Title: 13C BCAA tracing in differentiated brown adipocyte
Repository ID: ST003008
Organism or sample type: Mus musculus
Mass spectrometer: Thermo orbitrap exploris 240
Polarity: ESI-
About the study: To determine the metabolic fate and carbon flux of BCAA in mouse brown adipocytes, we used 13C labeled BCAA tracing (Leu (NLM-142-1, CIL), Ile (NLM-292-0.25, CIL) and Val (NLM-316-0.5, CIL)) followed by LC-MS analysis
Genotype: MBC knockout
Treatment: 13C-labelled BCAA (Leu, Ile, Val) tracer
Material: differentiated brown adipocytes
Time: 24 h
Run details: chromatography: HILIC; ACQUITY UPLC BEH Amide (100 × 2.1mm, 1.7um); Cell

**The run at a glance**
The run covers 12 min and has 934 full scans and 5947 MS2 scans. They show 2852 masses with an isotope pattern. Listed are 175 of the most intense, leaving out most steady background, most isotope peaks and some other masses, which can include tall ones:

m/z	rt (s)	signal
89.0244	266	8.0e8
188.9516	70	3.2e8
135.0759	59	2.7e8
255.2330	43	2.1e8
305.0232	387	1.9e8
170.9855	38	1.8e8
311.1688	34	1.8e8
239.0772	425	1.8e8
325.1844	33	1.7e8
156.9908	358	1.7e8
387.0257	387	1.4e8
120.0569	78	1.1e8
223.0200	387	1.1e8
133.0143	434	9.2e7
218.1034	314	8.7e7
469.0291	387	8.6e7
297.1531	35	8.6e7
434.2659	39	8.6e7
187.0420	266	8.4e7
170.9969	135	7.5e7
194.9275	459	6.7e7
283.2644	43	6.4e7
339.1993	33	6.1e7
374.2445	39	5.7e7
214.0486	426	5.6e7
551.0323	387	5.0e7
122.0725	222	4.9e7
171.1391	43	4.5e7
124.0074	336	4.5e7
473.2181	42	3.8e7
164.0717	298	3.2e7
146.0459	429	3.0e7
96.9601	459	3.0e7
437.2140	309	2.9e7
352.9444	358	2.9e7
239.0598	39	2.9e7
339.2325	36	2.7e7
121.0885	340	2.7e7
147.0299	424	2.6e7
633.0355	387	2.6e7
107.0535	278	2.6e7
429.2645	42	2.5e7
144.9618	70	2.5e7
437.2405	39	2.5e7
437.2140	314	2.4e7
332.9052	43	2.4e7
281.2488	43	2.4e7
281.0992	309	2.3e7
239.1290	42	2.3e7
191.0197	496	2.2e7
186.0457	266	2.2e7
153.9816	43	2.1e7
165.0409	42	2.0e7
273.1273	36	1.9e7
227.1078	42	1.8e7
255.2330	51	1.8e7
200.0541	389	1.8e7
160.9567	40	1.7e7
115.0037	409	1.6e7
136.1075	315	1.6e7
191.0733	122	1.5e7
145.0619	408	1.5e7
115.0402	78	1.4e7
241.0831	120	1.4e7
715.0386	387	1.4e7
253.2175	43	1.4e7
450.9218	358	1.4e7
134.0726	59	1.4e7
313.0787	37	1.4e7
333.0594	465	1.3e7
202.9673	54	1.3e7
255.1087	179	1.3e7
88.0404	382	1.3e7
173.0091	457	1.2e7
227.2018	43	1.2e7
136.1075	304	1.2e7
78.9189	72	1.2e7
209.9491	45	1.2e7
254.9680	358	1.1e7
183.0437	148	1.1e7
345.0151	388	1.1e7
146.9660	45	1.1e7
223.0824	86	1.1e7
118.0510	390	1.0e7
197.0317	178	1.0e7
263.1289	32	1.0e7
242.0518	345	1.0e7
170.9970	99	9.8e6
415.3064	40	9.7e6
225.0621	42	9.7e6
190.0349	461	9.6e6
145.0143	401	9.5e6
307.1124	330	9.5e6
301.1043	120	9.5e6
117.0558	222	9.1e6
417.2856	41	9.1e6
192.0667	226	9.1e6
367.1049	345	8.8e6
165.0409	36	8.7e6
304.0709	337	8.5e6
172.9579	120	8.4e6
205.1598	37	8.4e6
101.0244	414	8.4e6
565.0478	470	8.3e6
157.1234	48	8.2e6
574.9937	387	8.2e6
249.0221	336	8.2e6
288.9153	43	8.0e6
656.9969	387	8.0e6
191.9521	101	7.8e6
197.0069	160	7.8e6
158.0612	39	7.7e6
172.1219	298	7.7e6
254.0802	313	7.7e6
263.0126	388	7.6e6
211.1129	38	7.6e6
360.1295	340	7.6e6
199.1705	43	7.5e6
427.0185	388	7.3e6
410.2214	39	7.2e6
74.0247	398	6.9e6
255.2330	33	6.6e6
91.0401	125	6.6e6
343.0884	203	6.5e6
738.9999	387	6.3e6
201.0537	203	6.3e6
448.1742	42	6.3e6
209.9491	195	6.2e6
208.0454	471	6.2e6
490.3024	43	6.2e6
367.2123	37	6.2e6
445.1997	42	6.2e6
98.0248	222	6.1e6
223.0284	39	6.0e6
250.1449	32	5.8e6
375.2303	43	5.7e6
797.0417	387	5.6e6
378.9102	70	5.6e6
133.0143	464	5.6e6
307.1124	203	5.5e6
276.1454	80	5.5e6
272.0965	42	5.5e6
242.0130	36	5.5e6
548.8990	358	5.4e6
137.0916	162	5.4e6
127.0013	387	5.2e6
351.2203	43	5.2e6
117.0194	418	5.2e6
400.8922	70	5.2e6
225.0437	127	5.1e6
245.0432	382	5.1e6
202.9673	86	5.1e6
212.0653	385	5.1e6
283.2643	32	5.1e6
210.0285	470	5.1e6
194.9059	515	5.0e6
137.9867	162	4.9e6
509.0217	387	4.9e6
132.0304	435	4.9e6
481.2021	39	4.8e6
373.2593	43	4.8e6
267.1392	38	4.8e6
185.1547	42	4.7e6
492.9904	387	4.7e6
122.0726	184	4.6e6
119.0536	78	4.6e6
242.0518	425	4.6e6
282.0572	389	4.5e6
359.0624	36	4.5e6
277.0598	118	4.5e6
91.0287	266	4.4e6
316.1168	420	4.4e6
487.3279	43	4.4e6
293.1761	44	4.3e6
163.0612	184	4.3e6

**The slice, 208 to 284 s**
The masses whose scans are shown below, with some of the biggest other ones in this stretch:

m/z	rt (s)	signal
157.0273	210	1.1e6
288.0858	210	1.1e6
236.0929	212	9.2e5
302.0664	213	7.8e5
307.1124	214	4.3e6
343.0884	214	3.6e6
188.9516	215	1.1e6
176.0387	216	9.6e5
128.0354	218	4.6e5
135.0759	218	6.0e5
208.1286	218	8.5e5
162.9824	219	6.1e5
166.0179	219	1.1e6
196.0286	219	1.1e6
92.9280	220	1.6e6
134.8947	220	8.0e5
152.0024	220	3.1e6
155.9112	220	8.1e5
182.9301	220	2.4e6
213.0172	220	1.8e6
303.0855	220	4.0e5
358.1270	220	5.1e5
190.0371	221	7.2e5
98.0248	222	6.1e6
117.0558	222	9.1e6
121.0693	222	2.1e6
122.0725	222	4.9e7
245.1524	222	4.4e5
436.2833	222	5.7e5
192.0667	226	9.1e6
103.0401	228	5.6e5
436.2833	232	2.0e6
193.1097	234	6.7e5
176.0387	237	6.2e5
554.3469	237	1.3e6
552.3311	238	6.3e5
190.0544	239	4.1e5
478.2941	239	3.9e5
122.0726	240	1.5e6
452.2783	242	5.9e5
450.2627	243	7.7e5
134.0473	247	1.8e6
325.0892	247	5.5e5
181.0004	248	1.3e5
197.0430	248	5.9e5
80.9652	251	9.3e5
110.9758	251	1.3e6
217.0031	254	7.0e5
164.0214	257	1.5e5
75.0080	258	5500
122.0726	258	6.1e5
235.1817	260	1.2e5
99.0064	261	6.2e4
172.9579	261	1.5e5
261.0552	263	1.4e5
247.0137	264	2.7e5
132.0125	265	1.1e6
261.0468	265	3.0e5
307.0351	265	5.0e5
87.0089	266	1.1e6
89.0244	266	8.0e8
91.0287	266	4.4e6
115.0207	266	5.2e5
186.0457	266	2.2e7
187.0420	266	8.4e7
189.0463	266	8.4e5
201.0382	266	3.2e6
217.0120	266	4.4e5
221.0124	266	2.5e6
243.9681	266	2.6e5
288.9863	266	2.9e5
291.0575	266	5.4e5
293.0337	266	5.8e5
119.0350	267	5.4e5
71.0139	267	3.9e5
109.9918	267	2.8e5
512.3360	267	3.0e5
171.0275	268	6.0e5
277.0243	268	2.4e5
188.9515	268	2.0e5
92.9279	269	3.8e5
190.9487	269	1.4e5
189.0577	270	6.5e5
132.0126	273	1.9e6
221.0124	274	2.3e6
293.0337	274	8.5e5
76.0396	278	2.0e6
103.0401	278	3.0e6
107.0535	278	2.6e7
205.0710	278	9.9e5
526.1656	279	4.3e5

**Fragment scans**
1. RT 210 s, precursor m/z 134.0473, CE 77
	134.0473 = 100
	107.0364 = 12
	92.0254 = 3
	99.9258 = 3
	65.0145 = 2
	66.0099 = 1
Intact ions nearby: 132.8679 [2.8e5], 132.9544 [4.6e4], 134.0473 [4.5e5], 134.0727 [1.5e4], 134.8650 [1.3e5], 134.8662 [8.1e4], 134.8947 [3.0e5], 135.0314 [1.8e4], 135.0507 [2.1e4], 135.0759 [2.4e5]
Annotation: [M-H]- of C5H5N5, probably Adenine, Nc1nc[nH]c2ncnc1-2.
Candidates for C5H5N5 [M-H]-, with the chance of each: Adenine, Nc1nc[nH]c2ncnc1-2: 0.75; other: 0.25
Fragment ions: 65.0145 = C3HN2- (loss of C2H3N3); 92.0254 = C4H2N3- (loss of CH2N2); 107.0364 = C4H3N4- (loss of HCN); 134.0473 = C5H4N5- (precursor)

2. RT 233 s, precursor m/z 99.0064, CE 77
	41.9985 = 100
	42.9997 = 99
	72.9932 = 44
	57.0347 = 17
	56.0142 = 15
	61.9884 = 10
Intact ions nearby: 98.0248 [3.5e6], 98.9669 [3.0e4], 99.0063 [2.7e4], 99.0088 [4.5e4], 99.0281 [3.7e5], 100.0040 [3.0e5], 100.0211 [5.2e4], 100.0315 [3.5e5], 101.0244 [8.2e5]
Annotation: Unassigned. The spectrum may be mixed.

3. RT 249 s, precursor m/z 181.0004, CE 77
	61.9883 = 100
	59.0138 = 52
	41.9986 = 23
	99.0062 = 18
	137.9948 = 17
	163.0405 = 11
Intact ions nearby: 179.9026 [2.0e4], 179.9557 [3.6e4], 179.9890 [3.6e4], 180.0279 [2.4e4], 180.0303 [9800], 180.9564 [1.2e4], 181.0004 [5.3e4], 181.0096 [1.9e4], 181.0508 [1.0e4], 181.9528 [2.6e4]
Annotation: By mass alone: 59.0138 C2H3O2-. The spectrum may be mixed.

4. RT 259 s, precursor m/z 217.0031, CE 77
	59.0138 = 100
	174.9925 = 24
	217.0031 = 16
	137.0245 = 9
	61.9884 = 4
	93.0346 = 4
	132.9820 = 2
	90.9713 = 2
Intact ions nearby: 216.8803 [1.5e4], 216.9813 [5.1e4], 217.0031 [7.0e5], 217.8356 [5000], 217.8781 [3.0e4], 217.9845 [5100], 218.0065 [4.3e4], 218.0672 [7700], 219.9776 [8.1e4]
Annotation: Formula candidates: C4H11O6P2-, score 0.09. Neutral losses: C2H2O to 174.9925. By mass alone: 59.0138 C2H3O2-.

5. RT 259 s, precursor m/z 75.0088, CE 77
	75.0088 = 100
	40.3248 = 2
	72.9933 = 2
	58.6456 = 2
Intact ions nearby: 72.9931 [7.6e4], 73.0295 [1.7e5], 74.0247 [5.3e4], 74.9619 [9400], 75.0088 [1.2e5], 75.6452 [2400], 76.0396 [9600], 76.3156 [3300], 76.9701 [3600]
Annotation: Composition C2H3O3-; not identified further. A better scan would help confirm this.

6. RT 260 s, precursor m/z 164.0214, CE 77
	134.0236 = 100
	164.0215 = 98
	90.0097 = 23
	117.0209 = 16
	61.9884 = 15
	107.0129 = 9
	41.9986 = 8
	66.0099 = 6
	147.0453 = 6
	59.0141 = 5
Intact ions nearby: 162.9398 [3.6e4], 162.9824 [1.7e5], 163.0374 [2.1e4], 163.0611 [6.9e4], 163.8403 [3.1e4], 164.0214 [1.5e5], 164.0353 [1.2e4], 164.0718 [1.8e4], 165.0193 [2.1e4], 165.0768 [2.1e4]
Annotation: Composition C5H2N5O2-; not identified further.

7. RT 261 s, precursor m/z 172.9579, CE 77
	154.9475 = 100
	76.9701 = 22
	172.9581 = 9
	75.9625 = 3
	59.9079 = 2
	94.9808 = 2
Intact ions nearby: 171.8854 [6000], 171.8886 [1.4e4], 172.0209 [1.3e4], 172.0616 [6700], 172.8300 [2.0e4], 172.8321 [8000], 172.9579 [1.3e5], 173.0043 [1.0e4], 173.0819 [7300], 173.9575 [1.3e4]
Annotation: Reads as inorganic or metal-containing ion.

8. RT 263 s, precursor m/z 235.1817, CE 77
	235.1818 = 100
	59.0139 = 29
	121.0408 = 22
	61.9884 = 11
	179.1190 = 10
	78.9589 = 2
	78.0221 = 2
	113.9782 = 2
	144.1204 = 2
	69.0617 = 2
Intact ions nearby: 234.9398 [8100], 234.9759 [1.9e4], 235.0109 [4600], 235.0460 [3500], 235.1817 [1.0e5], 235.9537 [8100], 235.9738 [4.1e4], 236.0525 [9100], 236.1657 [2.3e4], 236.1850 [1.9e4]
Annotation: Neutral losses: C4H8 to 179.1190.

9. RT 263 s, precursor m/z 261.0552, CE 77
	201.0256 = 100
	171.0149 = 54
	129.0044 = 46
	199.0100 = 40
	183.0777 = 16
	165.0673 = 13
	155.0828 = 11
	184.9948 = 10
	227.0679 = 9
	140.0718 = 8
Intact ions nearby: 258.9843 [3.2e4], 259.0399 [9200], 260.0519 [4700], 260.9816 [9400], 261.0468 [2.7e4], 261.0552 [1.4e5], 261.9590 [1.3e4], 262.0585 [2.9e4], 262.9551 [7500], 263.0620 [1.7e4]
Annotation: Ion C9H13N2O5S-, likely [M-H]- of C9H14N2O5S; structure open. Much of the strong signal is not assigned to this ion.

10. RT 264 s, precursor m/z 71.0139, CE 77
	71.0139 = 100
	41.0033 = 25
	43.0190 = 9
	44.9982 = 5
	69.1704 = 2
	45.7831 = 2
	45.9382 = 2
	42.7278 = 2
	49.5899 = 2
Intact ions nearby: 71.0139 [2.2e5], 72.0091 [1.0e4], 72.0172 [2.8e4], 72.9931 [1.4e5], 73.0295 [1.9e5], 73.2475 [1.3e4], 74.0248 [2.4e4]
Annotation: Composition C3H3O2-; not identified further. May be an in-source fragment.
Fragment ions: 41.0033 = C2HO- (loss of CH2O); 43.0190 = C2H3O- (loss of CO); 44.9982 = CHO2- (loss of C2H2); 71.0139 = C3H3O2- (precursor)

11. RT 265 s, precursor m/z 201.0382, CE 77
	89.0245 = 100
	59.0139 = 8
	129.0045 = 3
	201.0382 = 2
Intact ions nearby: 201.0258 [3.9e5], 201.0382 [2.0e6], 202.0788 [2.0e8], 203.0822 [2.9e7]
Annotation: Ion C6H10NaO6-, likely [M+Na-2H]- of C6H12O6; structure open. Another ion of the same compound would help confirm this.
Fragment ions: 59.0139 = C2H3O2- (loss of C4H7NaO4); 89.0245 = C3H5O3- (loss of C3H5NaO3); 201.0382 = C6H10NaO6- (precursor)

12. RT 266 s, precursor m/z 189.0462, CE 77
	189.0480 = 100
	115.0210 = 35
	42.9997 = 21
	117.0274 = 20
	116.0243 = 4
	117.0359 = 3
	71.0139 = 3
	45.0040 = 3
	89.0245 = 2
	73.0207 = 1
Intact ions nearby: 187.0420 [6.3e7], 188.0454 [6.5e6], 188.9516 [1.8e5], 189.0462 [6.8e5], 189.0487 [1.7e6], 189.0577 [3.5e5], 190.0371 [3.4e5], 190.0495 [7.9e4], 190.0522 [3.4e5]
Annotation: No confident match or formula.

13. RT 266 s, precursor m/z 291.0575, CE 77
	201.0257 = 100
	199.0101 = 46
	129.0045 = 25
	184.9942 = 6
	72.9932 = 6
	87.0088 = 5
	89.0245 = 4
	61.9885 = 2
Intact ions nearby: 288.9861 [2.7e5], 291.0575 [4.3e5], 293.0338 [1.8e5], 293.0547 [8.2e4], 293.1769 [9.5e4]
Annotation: Formula candidates: C11H16ClN2O3S-, score 0.10. Neutral losses: C6H10O5 to 129.0045. By mass alone: 72.9932 C2HO3-.

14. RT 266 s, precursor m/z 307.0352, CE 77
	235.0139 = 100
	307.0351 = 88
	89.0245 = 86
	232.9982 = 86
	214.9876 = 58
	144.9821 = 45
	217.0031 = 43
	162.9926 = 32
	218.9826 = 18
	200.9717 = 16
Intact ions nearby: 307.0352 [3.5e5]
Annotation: Neutral losses: C6H10O5 to 144.9821. By mass alone: 89.0245 C3H5O3-.

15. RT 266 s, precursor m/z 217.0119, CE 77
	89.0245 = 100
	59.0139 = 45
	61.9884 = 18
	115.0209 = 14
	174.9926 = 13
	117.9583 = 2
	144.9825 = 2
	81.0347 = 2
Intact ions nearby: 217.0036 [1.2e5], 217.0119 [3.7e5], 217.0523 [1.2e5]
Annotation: Formula candidates: C4H10O8P-, score 0.91. Under C4H10O8P-: assigned ions: 89.0245 C3H5O3-, 59.0139 C2H3O2-.

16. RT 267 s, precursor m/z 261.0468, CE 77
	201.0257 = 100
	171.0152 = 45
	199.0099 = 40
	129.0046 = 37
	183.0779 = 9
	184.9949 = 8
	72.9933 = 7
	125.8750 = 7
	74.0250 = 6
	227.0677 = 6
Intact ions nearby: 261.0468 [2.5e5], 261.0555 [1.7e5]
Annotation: Formula candidates: C9H14N2O3PS-, score 0.31. Neutral losses: C2H4O2 to 201.0257, C5H8O4 to 129.0046. By mass alone: 74.0250 C2H4NO2-.

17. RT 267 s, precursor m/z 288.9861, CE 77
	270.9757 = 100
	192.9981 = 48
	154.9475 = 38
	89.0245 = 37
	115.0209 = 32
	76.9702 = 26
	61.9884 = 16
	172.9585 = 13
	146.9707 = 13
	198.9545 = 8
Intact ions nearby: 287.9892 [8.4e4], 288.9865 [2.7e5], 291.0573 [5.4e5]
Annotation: Neutral losses: H2O to 270.9757. By mass alone: 89.0245 C3H5O3-.

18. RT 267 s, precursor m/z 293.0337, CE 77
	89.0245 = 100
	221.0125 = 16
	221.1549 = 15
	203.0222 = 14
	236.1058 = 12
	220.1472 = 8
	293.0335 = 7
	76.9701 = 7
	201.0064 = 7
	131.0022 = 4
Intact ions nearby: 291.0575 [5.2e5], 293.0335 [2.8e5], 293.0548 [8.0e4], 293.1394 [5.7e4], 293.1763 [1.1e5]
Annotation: Formula candidates: C10H13O8S-, score 0.29; C13H10ClN2O4-, score 0.10. By mass alone: 89.0245 C3H5O3-.

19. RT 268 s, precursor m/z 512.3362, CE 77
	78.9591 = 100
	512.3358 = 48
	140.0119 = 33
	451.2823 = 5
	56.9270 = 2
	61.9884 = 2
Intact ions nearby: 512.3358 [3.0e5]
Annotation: Formula candidates: C24H51NO8P-, score 0.80. Under C24H51NO8P-: fragment formulas: 451.2823 C22H44O7P-, 140.0119 C2H7NO4P-, 78.9591 O3P-.

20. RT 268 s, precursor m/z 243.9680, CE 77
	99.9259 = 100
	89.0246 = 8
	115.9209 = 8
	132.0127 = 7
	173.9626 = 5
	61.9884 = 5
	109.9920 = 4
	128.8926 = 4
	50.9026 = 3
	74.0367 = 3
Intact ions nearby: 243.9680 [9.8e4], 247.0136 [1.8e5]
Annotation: Reads as inorganic or metal-containing ion.

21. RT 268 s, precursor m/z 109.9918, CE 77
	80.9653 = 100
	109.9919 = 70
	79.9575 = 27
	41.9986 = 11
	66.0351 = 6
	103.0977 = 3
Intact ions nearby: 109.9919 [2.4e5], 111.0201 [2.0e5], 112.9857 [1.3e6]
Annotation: [M-H]- of CH5NO3S, probably Aminomethylsulfonic acid, NCS(=O)(=O)O.
Candidates for CH5NO3S [M-H]-, with the chance of each: Aminomethylsulfonic acid, NCS(=O)(=O)O: 0.79; CN=S(=O)(O)O: 0.05; other: 0.16
Fragment ions: 41.9986 = CNO-; 80.9653 = HO3S- (loss of CH3N); 109.9919 = CH4NO3S- (precursor)

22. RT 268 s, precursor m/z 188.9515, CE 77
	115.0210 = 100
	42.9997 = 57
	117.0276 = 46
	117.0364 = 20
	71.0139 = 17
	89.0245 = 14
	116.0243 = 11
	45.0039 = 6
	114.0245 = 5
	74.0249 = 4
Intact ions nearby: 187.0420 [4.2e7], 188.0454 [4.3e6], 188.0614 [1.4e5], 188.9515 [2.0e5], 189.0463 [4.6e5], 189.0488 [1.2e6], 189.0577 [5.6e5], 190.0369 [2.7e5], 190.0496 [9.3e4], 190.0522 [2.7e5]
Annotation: Ion C7H3Cl2O2-, likely [M-H]- of C7H4Cl2O2; structure open. The spectrum may be mixed.

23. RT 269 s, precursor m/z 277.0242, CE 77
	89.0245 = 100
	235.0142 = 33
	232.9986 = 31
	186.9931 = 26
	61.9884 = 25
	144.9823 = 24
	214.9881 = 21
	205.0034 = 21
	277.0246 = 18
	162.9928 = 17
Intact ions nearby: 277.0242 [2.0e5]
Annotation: Formula candidates: C6H15O8P2-, score 0.31. Neutral losses: C2H2O to 235.0142, C5H8O4 to 144.9823. By mass alone: 89.0245 C3H5O3-.

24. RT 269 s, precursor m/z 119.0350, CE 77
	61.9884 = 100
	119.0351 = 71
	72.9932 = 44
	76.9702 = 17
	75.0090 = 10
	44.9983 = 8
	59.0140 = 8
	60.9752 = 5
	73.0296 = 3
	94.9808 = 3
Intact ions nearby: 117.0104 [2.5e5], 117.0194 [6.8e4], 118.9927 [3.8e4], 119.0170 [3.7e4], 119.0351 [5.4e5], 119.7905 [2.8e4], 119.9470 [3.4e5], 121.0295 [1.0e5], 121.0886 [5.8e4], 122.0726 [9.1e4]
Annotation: Composition C4H7O4-; not identified further.

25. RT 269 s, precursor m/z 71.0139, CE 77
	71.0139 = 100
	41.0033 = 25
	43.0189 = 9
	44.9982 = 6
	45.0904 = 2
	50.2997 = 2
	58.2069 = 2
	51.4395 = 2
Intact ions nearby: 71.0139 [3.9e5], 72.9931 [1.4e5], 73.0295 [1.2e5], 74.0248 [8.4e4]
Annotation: Composition C3H3O2-; not identified further. May be an in-source fragment.
Fragment ions: 41.0033 = C2HO- (loss of CH2O); 43.0189 = C2H3O- (loss of CO); 44.9982 = CHO2- (loss of C2H2); 71.0139 = C3H3O2- (precursor)

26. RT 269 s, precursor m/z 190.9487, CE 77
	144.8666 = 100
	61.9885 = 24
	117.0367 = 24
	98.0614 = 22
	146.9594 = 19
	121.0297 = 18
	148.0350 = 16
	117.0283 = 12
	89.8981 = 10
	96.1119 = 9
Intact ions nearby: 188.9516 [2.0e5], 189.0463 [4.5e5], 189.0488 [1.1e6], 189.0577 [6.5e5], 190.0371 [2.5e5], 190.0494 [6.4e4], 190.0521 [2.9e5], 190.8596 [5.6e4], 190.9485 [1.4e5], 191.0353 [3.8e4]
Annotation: Tentative composition C7H3Cl2O2-. What was isolated is the M+2 isotope of that ion.

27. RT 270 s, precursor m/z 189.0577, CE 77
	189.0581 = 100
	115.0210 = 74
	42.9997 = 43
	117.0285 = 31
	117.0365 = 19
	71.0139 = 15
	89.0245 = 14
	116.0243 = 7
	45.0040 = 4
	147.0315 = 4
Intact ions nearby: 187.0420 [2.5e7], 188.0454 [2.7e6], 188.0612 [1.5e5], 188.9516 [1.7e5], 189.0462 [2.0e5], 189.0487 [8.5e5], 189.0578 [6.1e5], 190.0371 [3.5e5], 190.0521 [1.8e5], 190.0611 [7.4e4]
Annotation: Neutral losses: C6H10O4 to 42.9997. By mass alone: 89.0245 C3H5O3-, 71.0139 C3H3O2-. The spectrum may be mixed.

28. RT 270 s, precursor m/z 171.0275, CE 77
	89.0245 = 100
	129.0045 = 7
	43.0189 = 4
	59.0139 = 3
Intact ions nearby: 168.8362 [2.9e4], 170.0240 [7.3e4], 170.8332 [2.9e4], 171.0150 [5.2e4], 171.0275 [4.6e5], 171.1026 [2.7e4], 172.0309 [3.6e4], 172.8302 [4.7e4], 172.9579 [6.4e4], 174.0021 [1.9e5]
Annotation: Ion C5H8NaO5-, likely [M-H+HCOONa]- of C4H8O3; structure open. Another ion of the same compound would help confirm this.
Fragment ions: 89.0245 = C3H5O3- (loss of C2H3NaO2)

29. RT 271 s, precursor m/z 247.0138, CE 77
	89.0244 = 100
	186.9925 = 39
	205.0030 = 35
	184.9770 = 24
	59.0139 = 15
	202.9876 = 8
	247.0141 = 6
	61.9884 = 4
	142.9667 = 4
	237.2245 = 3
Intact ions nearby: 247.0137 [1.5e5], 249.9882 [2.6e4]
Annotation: Neutral losses: C2H2O to 205.0030, C2H4O2 to 186.9925. By mass alone: 89.0244 C3H5O3-, 59.0139 C2H3O2-.

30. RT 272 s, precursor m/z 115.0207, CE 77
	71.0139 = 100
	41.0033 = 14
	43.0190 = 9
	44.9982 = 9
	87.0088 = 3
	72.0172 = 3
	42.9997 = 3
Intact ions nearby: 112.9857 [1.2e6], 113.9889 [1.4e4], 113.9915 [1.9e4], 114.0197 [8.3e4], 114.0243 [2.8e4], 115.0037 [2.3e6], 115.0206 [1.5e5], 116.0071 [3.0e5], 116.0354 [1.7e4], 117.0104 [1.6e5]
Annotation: By mass alone: 43.0190 C2H3O-, 41.0033 C2HO-. The spectrum may be mixed.

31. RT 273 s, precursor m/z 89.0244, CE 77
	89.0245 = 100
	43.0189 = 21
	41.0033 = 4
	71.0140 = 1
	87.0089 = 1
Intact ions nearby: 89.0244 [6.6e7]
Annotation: Composition C3H5O3-; not identified further.
Fragment ions: 41.0033 = C2HO- (loss of CH4O2); 43.0189 = C2H3O- (loss of CH2O2); 71.0140 = C3H3O2- (loss of H2O); 89.0245 = C3H5O3- (precursor)

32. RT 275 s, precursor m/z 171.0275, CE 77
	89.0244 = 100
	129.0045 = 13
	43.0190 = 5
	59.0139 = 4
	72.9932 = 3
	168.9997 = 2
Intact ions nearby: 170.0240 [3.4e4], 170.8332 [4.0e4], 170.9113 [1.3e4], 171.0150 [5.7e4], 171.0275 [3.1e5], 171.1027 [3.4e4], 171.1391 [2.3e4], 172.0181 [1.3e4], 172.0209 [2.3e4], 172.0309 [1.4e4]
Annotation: Ion C5H8NaO5-, likely [M-H+HCOONa]- of C4H8O3; structure open. Another ion of the same compound would help confirm this.
Fragment ions: 43.0190 = C2H3O- (loss of C3H5NaO4); 59.0139 = C2H3O2- (loss of C3H5NaO3); 89.0244 = C3H5O3- (loss of C2H3NaO2)

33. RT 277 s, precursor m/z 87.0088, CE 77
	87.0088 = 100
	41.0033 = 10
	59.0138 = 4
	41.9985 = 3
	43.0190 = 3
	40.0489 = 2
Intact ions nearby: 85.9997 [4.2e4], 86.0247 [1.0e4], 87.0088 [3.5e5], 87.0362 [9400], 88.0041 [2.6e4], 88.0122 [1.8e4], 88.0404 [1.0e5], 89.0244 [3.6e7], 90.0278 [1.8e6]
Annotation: Composition C3H3O3-; not identified further.
Fragment ions: 41.0033 = C2HO- (loss of CH2O2); 43.0190 = C2H3O- (loss of CO2); 59.0138 = C2H3O2- (loss of CO); 87.0088 = C3H3O3- (precursor)

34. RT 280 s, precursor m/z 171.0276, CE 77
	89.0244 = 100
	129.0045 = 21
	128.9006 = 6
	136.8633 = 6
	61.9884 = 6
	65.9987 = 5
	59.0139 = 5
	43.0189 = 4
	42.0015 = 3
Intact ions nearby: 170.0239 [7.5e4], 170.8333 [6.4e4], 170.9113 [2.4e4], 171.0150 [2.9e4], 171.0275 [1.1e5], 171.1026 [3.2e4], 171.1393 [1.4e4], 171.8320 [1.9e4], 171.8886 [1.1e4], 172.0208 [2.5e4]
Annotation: Composition C5H8NaO5-; not identified further. Another ion of the same compound would help confirm this.
Fragment ions: 43.0189 = C2H3O- (loss of C3H5NaO4); 59.0139 = C2H3O2- (loss of C3H5NaO3); 89.0244 = C3H5O3- (loss of C2H3NaO2)

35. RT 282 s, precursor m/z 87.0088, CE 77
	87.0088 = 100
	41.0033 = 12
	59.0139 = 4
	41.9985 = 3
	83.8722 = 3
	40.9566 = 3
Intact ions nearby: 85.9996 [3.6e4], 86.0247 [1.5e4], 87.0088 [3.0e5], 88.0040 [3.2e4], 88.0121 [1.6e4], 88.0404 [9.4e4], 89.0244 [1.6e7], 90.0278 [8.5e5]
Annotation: Composition C3H3O3-; not identified further.
Fragment ions: 41.0033 = C2HO- (loss of CH2O2); 59.0139 = C2H3O2- (loss of CO); 87.0088 = C3H3O3- (precursor)

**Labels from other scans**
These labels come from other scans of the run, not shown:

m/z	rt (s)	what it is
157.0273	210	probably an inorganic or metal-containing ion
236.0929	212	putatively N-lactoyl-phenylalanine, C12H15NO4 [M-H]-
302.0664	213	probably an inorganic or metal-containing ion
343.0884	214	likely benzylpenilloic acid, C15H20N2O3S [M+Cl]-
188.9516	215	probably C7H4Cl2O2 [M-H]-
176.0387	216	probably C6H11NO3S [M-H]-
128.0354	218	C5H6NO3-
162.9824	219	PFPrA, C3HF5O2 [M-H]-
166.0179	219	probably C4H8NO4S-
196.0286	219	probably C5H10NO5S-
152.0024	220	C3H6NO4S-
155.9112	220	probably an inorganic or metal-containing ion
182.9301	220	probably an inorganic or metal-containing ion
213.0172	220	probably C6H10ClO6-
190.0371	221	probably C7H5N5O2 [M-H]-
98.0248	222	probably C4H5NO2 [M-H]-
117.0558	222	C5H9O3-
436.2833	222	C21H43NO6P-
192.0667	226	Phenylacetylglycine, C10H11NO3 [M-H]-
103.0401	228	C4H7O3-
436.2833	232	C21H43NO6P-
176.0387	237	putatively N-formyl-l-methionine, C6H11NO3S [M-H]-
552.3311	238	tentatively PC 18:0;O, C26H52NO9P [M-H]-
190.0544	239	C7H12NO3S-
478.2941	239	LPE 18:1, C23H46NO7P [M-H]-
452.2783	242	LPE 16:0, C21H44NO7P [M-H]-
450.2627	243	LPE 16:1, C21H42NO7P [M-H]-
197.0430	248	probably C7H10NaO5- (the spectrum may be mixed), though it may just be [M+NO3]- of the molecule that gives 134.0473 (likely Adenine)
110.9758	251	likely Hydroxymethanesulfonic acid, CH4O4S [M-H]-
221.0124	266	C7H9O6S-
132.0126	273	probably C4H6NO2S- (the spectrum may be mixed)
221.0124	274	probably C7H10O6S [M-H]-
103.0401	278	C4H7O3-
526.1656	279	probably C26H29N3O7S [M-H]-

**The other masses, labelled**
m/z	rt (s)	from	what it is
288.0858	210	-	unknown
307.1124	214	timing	probably [M-H]- of the molecule that gives 343.0884 (likely benzylpenilloic acid)
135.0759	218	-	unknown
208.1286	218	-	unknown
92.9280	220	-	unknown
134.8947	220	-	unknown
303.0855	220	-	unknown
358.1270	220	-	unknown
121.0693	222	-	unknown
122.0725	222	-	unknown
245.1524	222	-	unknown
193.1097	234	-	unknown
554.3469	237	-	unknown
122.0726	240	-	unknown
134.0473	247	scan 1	likely Adenine, C5H5N5 [M-H]-
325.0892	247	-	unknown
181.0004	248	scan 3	unknown
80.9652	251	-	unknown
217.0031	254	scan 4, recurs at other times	unknown (perhaps background, or a peak's tail)
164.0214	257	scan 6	probably C5H2N5O2-
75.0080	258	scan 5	probably C2H3O3-
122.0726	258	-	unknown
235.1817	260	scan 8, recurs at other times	unknown (perhaps background, or a peak's tail)
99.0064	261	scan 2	unknown
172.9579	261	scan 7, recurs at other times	probably an inorganic or metal-containing ion (perhaps background, or a peak's tail)
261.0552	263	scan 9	probably C9H14N2O5S [M-H]- (the spectrum may be mixed)
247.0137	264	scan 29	unknown
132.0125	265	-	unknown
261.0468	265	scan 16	unknown
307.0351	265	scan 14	unknown
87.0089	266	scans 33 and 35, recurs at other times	C3H3O3- (perhaps background, or a peak's tail)
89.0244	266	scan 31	C3H5O3-
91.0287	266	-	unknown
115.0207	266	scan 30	unknown
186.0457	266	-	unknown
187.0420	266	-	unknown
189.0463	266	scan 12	unknown
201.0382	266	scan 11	probably C6H12O6 [M+Na-2H]-
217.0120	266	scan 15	unknown
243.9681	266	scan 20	probably an inorganic or metal-containing ion
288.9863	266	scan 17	unknown
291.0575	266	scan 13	unknown
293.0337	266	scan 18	unknown
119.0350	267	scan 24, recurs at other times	probably C4H7O4- (perhaps background, or a peak's tail)
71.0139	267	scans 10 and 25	C3H3O2-
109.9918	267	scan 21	likely Aminomethylsulfonic acid, CH5NO3S [M-H]-
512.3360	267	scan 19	unknown
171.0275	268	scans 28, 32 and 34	probably C4H8O3 [M-H+HCOONa]-
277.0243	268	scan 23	unknown
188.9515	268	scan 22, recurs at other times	probably C7H4Cl2O2 [M-H]- (the spectrum may be mixed) (perhaps background, or a peak's tail)
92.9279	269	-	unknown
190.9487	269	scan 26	perhaps an isotope peak of C7H3Cl2O2-
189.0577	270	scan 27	unknown
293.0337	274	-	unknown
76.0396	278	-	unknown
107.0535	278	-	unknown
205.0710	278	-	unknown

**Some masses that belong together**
- At 214 s, 2 masses probably come from one molecule, likely benzylpenilloic acid (C15H20N2O3S): 343.0884 [M+Cl]- and 307.1124 [M-H]-.